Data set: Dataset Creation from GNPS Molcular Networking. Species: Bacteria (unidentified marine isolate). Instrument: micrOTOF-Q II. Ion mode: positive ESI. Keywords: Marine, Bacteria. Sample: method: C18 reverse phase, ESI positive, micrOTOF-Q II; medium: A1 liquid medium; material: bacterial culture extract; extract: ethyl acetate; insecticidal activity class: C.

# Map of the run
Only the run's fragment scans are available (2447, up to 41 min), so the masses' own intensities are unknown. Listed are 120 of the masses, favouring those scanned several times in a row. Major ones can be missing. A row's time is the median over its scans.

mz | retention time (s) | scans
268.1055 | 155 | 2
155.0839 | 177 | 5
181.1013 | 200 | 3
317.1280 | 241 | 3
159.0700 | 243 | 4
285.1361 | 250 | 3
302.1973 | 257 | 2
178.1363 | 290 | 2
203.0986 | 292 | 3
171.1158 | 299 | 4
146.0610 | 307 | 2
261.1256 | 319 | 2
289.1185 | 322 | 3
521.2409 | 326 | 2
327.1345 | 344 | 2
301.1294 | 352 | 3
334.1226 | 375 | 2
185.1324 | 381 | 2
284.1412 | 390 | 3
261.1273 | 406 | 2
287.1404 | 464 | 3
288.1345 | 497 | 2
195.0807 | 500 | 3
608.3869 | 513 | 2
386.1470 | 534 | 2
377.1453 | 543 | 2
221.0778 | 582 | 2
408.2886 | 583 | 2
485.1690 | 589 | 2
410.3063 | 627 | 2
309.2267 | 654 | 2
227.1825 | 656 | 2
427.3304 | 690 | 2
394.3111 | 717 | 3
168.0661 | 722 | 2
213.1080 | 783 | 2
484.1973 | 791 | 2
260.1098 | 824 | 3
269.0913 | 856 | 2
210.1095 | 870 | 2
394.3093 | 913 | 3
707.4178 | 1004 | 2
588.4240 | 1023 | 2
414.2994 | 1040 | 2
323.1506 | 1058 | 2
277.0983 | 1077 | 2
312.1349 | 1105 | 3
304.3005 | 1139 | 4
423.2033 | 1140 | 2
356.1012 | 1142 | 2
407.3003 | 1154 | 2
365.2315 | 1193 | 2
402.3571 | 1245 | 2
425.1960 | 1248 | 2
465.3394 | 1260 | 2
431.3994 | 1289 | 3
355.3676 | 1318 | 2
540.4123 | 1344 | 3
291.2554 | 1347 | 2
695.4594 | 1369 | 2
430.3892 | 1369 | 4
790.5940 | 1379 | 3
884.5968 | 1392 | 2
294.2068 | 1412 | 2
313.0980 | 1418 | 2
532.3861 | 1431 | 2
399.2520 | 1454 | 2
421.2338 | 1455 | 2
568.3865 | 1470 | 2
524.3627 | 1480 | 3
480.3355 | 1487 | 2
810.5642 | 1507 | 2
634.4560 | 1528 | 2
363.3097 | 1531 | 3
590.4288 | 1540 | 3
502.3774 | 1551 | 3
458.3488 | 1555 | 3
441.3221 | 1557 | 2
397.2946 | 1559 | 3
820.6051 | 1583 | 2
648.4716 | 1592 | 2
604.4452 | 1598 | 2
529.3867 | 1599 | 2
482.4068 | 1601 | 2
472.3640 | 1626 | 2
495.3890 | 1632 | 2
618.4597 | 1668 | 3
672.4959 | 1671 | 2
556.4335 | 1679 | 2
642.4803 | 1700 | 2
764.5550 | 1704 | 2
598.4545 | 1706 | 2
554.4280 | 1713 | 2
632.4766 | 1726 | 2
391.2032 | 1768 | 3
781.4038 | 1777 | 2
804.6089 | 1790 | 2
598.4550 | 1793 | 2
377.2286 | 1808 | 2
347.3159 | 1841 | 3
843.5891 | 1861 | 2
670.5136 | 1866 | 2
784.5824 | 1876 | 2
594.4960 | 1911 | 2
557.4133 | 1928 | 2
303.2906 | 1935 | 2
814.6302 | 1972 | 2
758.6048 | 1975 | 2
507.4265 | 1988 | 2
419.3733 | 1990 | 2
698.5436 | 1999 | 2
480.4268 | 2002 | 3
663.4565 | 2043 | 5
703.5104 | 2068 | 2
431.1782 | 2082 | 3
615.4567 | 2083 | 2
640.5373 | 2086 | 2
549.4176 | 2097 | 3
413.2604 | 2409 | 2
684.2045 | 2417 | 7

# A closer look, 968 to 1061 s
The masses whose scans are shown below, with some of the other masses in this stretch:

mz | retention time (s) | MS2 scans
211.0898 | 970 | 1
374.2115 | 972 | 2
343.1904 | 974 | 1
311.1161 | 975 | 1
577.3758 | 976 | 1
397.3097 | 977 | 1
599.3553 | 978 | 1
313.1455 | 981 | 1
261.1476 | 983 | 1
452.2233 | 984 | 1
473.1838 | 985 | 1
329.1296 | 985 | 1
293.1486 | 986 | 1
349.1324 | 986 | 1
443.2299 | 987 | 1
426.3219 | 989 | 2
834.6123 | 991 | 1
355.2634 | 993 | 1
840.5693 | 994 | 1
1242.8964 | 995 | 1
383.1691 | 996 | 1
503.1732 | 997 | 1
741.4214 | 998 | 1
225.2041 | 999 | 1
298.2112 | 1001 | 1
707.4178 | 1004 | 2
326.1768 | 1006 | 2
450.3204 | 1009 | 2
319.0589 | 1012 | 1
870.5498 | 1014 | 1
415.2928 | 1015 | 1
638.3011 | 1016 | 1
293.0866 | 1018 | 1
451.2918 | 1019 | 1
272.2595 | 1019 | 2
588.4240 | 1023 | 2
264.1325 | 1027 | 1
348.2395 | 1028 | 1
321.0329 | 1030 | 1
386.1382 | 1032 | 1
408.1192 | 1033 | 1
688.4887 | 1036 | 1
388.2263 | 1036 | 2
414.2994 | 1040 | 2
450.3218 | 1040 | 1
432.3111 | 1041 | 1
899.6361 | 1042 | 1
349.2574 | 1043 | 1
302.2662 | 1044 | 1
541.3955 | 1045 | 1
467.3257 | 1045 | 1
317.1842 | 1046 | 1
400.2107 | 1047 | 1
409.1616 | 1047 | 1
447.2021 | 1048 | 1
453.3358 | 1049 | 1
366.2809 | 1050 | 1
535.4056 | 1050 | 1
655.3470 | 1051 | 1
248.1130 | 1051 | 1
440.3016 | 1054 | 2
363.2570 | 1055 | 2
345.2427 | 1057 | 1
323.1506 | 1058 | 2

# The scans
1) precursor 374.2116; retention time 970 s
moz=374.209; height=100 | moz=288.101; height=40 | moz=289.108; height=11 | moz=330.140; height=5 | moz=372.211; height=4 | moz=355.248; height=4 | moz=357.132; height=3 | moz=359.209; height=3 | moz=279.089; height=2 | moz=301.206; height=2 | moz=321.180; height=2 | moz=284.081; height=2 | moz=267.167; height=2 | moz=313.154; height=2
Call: Ion formula probably C25H28NO2+.
Assigned peaks: 288.101 C19H14NO2+ (loss of C6H14) | 313.154 C23H21O+ (loss of C2H7NO) | 321.180 C22H25O2+ (loss of C3H3N) | 374.209 C25H28NO2+ (precursor)

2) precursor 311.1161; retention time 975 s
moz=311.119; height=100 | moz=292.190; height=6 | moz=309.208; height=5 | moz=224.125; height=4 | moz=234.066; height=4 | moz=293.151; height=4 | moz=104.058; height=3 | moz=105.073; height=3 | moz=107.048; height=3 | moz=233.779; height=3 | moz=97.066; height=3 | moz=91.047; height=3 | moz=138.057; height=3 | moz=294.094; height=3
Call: Low-mass fragments fit 97.066 C6H9O+.

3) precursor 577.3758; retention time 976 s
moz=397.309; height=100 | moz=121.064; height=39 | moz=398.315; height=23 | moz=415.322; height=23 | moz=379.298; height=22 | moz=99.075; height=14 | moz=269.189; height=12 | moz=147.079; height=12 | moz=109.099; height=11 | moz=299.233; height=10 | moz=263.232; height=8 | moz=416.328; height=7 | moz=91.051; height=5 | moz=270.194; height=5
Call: Ion formula probably C33H53O8+.
Assigned peaks: 109.099 C8H13+ | 121.064 C8H9O+ | 147.079 C10H11O+ | 269.189 C19H25O+ | 299.233 C21H31O+ | 379.298 C27H39O+ | 397.309 C27H41O2+ | 415.322 C27H43O3+

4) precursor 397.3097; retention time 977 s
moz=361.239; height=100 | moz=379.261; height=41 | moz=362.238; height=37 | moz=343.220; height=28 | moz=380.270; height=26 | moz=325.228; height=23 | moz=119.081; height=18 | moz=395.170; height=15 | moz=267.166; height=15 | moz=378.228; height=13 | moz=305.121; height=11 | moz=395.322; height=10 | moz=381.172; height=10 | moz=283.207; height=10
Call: Ion formula probably C27H41O2+. Another ion of the same compound would help confirm this. Much of the strong signal is not assigned to this ion.

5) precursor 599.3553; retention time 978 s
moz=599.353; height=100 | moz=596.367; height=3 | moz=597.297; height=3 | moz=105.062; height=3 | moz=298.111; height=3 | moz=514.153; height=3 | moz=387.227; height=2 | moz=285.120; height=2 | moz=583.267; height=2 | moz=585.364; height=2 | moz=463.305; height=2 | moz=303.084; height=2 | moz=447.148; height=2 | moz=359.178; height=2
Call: Ion formula probably C33H52NaO8+. Another ion of the same compound would help confirm this.

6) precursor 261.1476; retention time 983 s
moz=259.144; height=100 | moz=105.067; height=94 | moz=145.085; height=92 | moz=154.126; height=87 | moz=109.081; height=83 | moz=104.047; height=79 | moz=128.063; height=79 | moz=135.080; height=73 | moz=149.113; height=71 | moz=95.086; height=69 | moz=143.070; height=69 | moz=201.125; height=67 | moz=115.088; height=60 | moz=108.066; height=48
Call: Mass differences fit C2H4O2 to 201.125, C6H10O4 to 115.088. Low-mass fragments fit 95.086 C7H11+.

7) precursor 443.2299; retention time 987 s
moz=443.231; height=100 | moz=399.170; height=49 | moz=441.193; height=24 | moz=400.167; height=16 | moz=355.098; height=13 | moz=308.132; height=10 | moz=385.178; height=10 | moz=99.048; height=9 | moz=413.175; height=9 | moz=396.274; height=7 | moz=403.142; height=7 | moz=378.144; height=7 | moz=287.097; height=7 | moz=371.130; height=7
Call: Ion formula probably C28H31N2O3+. A better scan would help confirm this.

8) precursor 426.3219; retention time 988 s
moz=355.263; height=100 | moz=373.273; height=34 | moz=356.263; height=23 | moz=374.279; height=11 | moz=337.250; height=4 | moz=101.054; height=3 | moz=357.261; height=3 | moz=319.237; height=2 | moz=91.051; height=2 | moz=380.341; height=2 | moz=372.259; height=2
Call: Formula C24H40O5, ion [M+NH4]+. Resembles cholic acid (CC(CCC(=O)O)C1CCC2C3C(O)CC4CC(O)CCC4(C)C3CC(O)C12C) but not peak for peak; possibly an isomer.
Assigned peaks: 355.263 C24H35O2+ | 373.273 C24H37O3+ (loss of 2 H2O + NH3)

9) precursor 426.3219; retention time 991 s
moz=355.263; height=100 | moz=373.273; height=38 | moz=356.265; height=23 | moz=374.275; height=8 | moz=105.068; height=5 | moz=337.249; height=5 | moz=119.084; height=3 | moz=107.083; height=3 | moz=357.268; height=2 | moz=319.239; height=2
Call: [M+NH4]+ of C24H40O5. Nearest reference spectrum cholic acid, CC(CCC(=O)O)C1CCC2C3C(O)CC4CC(O)CCC4(C)C3CC(O)C12C; the fit is partial, so an isomer is as likely.
Assigned peaks: 355.263 C24H35O2+ | 373.273 C24H37O3+ (loss of 2 H2O + NH3)

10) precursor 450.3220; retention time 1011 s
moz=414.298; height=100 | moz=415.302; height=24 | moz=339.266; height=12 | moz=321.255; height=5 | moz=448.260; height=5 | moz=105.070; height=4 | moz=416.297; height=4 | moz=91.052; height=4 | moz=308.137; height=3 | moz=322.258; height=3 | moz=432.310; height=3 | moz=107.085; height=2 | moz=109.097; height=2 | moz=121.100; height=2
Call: Glycoursodeoxycholic acid, CC(CCC(=O)NCC(=O)O)C1CCC2C3C(O)CC4CC(O)CCC4(C)C3CCC12C or a close isomer (C26H43NO5, [M+H]+). Class: Steroids and steroid derivatives.
Assigned peaks: 105.070 C8H9+ | 321.255 C24H33+ | 339.266 C24H35O+ | 414.298 C26H40NO3+ (loss of 2 H2O)

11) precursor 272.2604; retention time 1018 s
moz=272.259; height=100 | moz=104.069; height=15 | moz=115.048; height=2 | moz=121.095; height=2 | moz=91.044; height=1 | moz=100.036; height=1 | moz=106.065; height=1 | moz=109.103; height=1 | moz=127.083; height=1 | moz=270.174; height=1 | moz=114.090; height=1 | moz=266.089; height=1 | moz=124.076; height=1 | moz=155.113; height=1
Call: Ion formula probably C16H34NO2+.
Ranked candidates for C16H33NO2 [M+H]+: 2-(Dodecyldimethylammonio)acetate, CCCCCCCCCCCC[N+](C)(C)CC(=O)[O-], p=0.27 | something else, p=0.73
Assigned peaks: 104.069 C4H10NO2+ | 114.090 C6H12NO+ | 272.259 C16H34NO2+ (precursor)

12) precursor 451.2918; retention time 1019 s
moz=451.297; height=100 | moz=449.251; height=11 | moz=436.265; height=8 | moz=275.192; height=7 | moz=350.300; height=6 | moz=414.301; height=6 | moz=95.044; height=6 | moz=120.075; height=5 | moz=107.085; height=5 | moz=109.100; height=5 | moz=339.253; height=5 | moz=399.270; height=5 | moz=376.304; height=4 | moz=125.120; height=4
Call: No annotation.

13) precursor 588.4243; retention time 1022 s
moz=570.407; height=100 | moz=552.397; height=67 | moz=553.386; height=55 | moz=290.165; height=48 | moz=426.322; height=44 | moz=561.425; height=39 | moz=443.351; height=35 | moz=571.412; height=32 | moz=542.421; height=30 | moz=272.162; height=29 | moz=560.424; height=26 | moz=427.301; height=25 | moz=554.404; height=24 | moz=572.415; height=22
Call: Mass differences fit H2O to 570.407, H2O + NH3 to 553.386, 2 H2O to 552.397, CH2O2 to 542.421. Candidate ion formulas, none certain: C30H58N3O8+, score 0.22.

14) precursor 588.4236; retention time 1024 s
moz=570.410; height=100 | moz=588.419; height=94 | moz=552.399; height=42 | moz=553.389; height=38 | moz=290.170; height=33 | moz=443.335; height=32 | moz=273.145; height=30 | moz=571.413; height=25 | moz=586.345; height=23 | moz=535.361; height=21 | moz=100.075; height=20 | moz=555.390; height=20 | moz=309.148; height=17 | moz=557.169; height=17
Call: Mass differences fit H2O to 570.410, 2 H2O to 552.399. Candidate ion formulas, none certain: C28H63NO9P+, score 0.74; C30H58N3O8+, score 0.26. Under C28H63NO9P+: assigned ions: 570.410 C28H61NO8P+, 553.389 C28H58O8P+, 552.399 C28H59NO7P+, 443.335 C25H47O6+, 100.075 C5H10NO+.

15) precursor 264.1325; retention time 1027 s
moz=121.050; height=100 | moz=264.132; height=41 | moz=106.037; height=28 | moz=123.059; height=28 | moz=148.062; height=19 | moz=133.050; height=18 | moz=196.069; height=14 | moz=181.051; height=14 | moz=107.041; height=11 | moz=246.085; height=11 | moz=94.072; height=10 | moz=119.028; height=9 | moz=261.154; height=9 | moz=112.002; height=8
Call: Mass differences fit C5H8 to 196.069. Low-mass fragments fit 112.002 C4H2NO3+.

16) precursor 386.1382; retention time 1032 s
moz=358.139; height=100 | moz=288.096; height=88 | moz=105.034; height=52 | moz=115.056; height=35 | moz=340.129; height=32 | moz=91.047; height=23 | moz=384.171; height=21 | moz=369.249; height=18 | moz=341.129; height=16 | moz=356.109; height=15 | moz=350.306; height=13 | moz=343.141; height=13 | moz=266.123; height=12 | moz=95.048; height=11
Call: Mass differences fit CO to 358.139, CH2O2 to 340.129. Candidate ion formulas, none certain: C16H24N3O6S+, score 0.38.

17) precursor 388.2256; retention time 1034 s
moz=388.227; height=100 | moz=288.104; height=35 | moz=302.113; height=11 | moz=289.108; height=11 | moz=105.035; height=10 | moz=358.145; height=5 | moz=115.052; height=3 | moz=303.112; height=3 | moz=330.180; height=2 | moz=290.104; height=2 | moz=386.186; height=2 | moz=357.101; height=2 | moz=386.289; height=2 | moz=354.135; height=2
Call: Candidate ion formulas, none certain: C26H30NO2+, score 0.32.

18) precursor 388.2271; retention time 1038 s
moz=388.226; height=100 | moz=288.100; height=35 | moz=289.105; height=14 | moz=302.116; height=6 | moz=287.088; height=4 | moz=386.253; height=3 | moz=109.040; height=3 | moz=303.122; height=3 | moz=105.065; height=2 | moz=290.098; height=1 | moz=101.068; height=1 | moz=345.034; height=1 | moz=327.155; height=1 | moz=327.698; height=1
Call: Ion formula probably C26H30NO2+.
Assigned peaks: 288.100 C19H14NO2+ | 302.116 C20H16NO2+ (loss of C6H14) | 388.226 C26H30NO2+ (precursor)

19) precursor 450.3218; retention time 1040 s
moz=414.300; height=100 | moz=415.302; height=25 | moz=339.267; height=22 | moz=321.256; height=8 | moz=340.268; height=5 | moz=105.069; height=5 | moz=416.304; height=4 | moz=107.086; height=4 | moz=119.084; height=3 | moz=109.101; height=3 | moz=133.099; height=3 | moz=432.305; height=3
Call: Glycoursodeoxycholic acid, CC(CCC(=O)NCC(=O)O)C1CCC2C3C(O)CC4CC(O)CCC4(C)C3CCC12C or a close isomer (C26H43NO5, [M+H]+). Class: Steroids and steroid derivatives.
Assigned peaks: 105.069 C8H9+ | 107.086 C8H11+ | 321.256 C24H33+ | 339.267 C24H35O+ | 414.300 C26H40NO3+ (loss of 2 H2O)

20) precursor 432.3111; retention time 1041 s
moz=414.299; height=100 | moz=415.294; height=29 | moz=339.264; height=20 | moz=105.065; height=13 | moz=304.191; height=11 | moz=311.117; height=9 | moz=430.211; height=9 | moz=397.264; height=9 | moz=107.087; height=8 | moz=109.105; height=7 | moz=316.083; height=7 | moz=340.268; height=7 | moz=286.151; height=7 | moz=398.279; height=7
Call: Elutes with scan 19, and together they fit one molecule, C26H43NO5, as [M+H]+ there and [M+H-H2O]+ here. So this ion is probably C26H42NO4+.
Assigned peaks: 304.191 C18H26NO3+ | 339.264 C24H35O+ (loss of C2H7NO3) | 414.299 C26H40NO3+ (loss of H2O)

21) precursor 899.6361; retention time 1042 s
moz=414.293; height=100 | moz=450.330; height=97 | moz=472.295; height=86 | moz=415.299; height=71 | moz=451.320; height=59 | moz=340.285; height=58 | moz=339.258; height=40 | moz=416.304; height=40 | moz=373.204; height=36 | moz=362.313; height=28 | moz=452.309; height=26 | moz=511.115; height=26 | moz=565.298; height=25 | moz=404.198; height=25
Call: Appears at about the same time as scan 19, and together they fit one molecule, C26H43NO5, as [M+H]+ there and [2M+H]+ here. So this ion is probably C52H87N2O10+.
Assigned peaks: 340.285 C20H38NO3+ | 373.204 C15H33O10+ | 404.198 C29H26NO+ | 450.330 C30H44NO2+ | 472.295 C35H38N+ | 565.298 C30H45O10+

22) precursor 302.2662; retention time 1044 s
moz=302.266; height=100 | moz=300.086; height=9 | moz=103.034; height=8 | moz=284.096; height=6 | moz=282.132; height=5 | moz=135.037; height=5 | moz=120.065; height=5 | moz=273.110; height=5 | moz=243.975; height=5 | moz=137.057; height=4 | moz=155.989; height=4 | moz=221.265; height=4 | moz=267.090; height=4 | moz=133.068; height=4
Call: Unassigned.

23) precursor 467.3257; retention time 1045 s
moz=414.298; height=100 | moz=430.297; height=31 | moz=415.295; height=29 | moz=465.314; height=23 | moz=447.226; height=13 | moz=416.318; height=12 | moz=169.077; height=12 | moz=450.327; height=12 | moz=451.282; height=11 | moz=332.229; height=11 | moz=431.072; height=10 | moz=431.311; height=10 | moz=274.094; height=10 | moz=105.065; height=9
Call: Candidate ion formulas, none certain: C29H43N2O3+, score 0.09.

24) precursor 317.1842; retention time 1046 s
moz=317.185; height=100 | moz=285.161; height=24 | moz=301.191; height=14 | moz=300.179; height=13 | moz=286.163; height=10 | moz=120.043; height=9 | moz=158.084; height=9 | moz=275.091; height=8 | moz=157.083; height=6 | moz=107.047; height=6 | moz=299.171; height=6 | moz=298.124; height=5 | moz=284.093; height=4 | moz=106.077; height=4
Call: Mass differences fit H2O to 299.171. Candidate ion formulas, none certain: C18H25N2O3+, score 0.32.

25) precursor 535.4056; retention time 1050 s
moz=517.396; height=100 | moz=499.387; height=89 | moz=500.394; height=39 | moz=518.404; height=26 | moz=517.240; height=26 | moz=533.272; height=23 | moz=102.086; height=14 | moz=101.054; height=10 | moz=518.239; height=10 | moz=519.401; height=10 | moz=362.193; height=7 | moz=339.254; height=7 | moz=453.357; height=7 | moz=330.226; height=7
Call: C31H55N2O5+; most likely C31H54N2O5 as [M+H]+. No structure assigned.
Ranked candidates for C31H54N2O5 [M+H]+: CC(=O)N(O)CCCCCNC(=O)CCC(C)C1CCC2C3C(O)CC4CC(O)CCC4(C)C3CCC12C (in silico), p=0.06 | CC(=O)N(O)CCCCCNC(=O)CCC(C)C1CCC2C3CCC4CC(O)CCC4(C)C3CC(O)C12C (in silico), p=0.05 | something else, p=0.89
Assigned peaks: 330.226 C17H32NO5+ | 339.254 C20H35O4+ | 453.357 C27H49O5+ (loss of C4H6N2) | 499.387 C31H51N2O3+ (loss of 2 H2O) | 517.396 C31H53N2O4+ (loss of H2O)

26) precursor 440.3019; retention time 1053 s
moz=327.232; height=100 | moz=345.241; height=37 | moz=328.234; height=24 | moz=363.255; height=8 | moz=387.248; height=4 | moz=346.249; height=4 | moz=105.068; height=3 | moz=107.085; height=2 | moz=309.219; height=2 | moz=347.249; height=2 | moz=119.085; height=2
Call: C24H42NO6+; most likely C24H38O6 as [M+NH4]+. No structure assigned.
Assigned peaks: 327.232 C22H31O2+ | 345.241 C22H33O3+ | 363.255 C22H35O4+ (loss of C2H7NO2) | 387.248 C24H35O4+ (loss of 2 H2O + NH3)

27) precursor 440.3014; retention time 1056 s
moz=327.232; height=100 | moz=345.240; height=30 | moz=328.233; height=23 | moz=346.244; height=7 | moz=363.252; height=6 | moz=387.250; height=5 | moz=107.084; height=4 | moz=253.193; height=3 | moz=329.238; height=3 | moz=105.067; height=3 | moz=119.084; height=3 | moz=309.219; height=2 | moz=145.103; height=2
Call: C24H42NO6+; most likely C24H38O6 as [M+NH4]+. No structure assigned.
Assigned peaks: 107.084 C8H11+ | 327.232 C22H31O2+ | 345.240 C22H33O3+ | 363.252 C22H35O4+ (loss of C2H7NO2) | 387.250 C24H35O4+ (loss of 2 H2O + NH3)

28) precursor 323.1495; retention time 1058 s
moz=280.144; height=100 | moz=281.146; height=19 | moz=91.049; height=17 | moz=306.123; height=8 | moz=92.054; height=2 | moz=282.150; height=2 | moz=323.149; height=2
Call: Mass differences fit HNCO to 280.144. Candidate ion formulas, none certain: C18H19N4O2+, score 0.42.

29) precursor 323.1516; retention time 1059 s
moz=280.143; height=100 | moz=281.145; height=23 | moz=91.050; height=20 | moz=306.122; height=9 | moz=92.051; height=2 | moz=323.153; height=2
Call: Mass differences fit HNCO to 280.143. Candidate ion formulas, none certain: C18H19N4O2+, score 0.32; C15H23N4O2S+, score 0.15.

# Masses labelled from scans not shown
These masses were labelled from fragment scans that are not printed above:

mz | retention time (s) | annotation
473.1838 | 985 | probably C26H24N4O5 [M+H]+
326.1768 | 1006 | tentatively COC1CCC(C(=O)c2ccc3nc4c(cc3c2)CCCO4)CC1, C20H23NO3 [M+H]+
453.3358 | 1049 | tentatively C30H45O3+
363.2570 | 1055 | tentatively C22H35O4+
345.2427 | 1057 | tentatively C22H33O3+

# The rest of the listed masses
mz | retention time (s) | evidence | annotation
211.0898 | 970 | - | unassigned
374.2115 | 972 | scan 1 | tentatively C25H28NO2+
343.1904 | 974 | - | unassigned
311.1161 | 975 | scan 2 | unassigned
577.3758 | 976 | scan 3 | tentatively C33H53O8+
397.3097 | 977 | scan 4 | tentatively C27H41O2+ (the spectrum may be mixed)
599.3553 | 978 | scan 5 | tentatively C33H52NaO8+
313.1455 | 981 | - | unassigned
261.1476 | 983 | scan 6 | unassigned
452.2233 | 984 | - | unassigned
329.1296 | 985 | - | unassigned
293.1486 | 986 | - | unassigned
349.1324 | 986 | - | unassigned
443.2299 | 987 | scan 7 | tentatively C28H31N2O3+
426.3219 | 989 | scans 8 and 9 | tentatively cholic acid or an isomer, C24H40O5 [M+NH4]+
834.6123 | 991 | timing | probably [2M+NH4]+ of the molecule that gives 426.3219 (tentatively cholic acid or an isomer)
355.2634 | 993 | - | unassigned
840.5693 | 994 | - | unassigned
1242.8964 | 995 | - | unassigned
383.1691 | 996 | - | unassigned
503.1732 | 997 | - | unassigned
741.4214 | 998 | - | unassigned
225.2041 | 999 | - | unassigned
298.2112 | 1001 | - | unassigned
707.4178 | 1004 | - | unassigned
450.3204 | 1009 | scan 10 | Glycoursodeoxycholic acid or an isomer, C26H43NO5 [M+H]+
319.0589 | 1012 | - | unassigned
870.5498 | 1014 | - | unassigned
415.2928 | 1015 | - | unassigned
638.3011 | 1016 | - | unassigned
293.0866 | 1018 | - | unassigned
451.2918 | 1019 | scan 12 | unassigned
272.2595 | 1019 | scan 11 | tentatively C16H34NO2+
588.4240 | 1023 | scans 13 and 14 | unassigned
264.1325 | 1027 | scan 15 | unassigned
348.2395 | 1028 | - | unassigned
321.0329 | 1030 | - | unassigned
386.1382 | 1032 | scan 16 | unassigned
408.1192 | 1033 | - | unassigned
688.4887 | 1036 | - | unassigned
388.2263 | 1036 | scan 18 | tentatively C26H30NO2+
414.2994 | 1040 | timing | probably [M+H-2H2O]+ of the molecule that gives 450.3218 (Glycoursodeoxycholic acid or an isomer)
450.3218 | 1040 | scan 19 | Glycoursodeoxycholic acid or an isomer, C26H43NO5 [M+H]+
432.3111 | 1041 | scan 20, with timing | probably [M+H-H2O]+ of the molecule that gives 450.3218 (Glycoursodeoxycholic acid or an isomer)
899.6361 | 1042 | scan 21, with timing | probably [2M+H]+ of the molecule that gives 450.3218 (Glycoursodeoxycholic acid or an isomer)
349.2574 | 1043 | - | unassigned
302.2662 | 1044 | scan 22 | unassigned
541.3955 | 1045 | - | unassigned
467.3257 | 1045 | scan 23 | unassigned
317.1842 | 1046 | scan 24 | unassigned
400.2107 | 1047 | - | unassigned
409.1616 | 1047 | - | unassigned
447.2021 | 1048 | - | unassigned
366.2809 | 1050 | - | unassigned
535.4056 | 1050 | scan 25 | probably C31H54N2O5 [M+H]+
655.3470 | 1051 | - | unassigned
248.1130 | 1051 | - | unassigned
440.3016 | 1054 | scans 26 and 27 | probably C24H38O6 [M+NH4]+
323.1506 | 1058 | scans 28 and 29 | unassigned

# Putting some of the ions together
- At 989 s, 2 masses probably come from one molecule, tentatively cholic acid or an isomer (C24H40O5): 426.3219 [M+NH4]+ and 834.6123 [2M+NH4]+.
- At 1040 s, 4 masses probably come from one molecule, Glycoursodeoxycholic acid or an isomer (C26H43NO5): 450.3218 [M+H]+, 432.3111 [M+H-H2O]+, 414.2994 [M+H-2H2O]+ and 899.6361 [2M+H]+.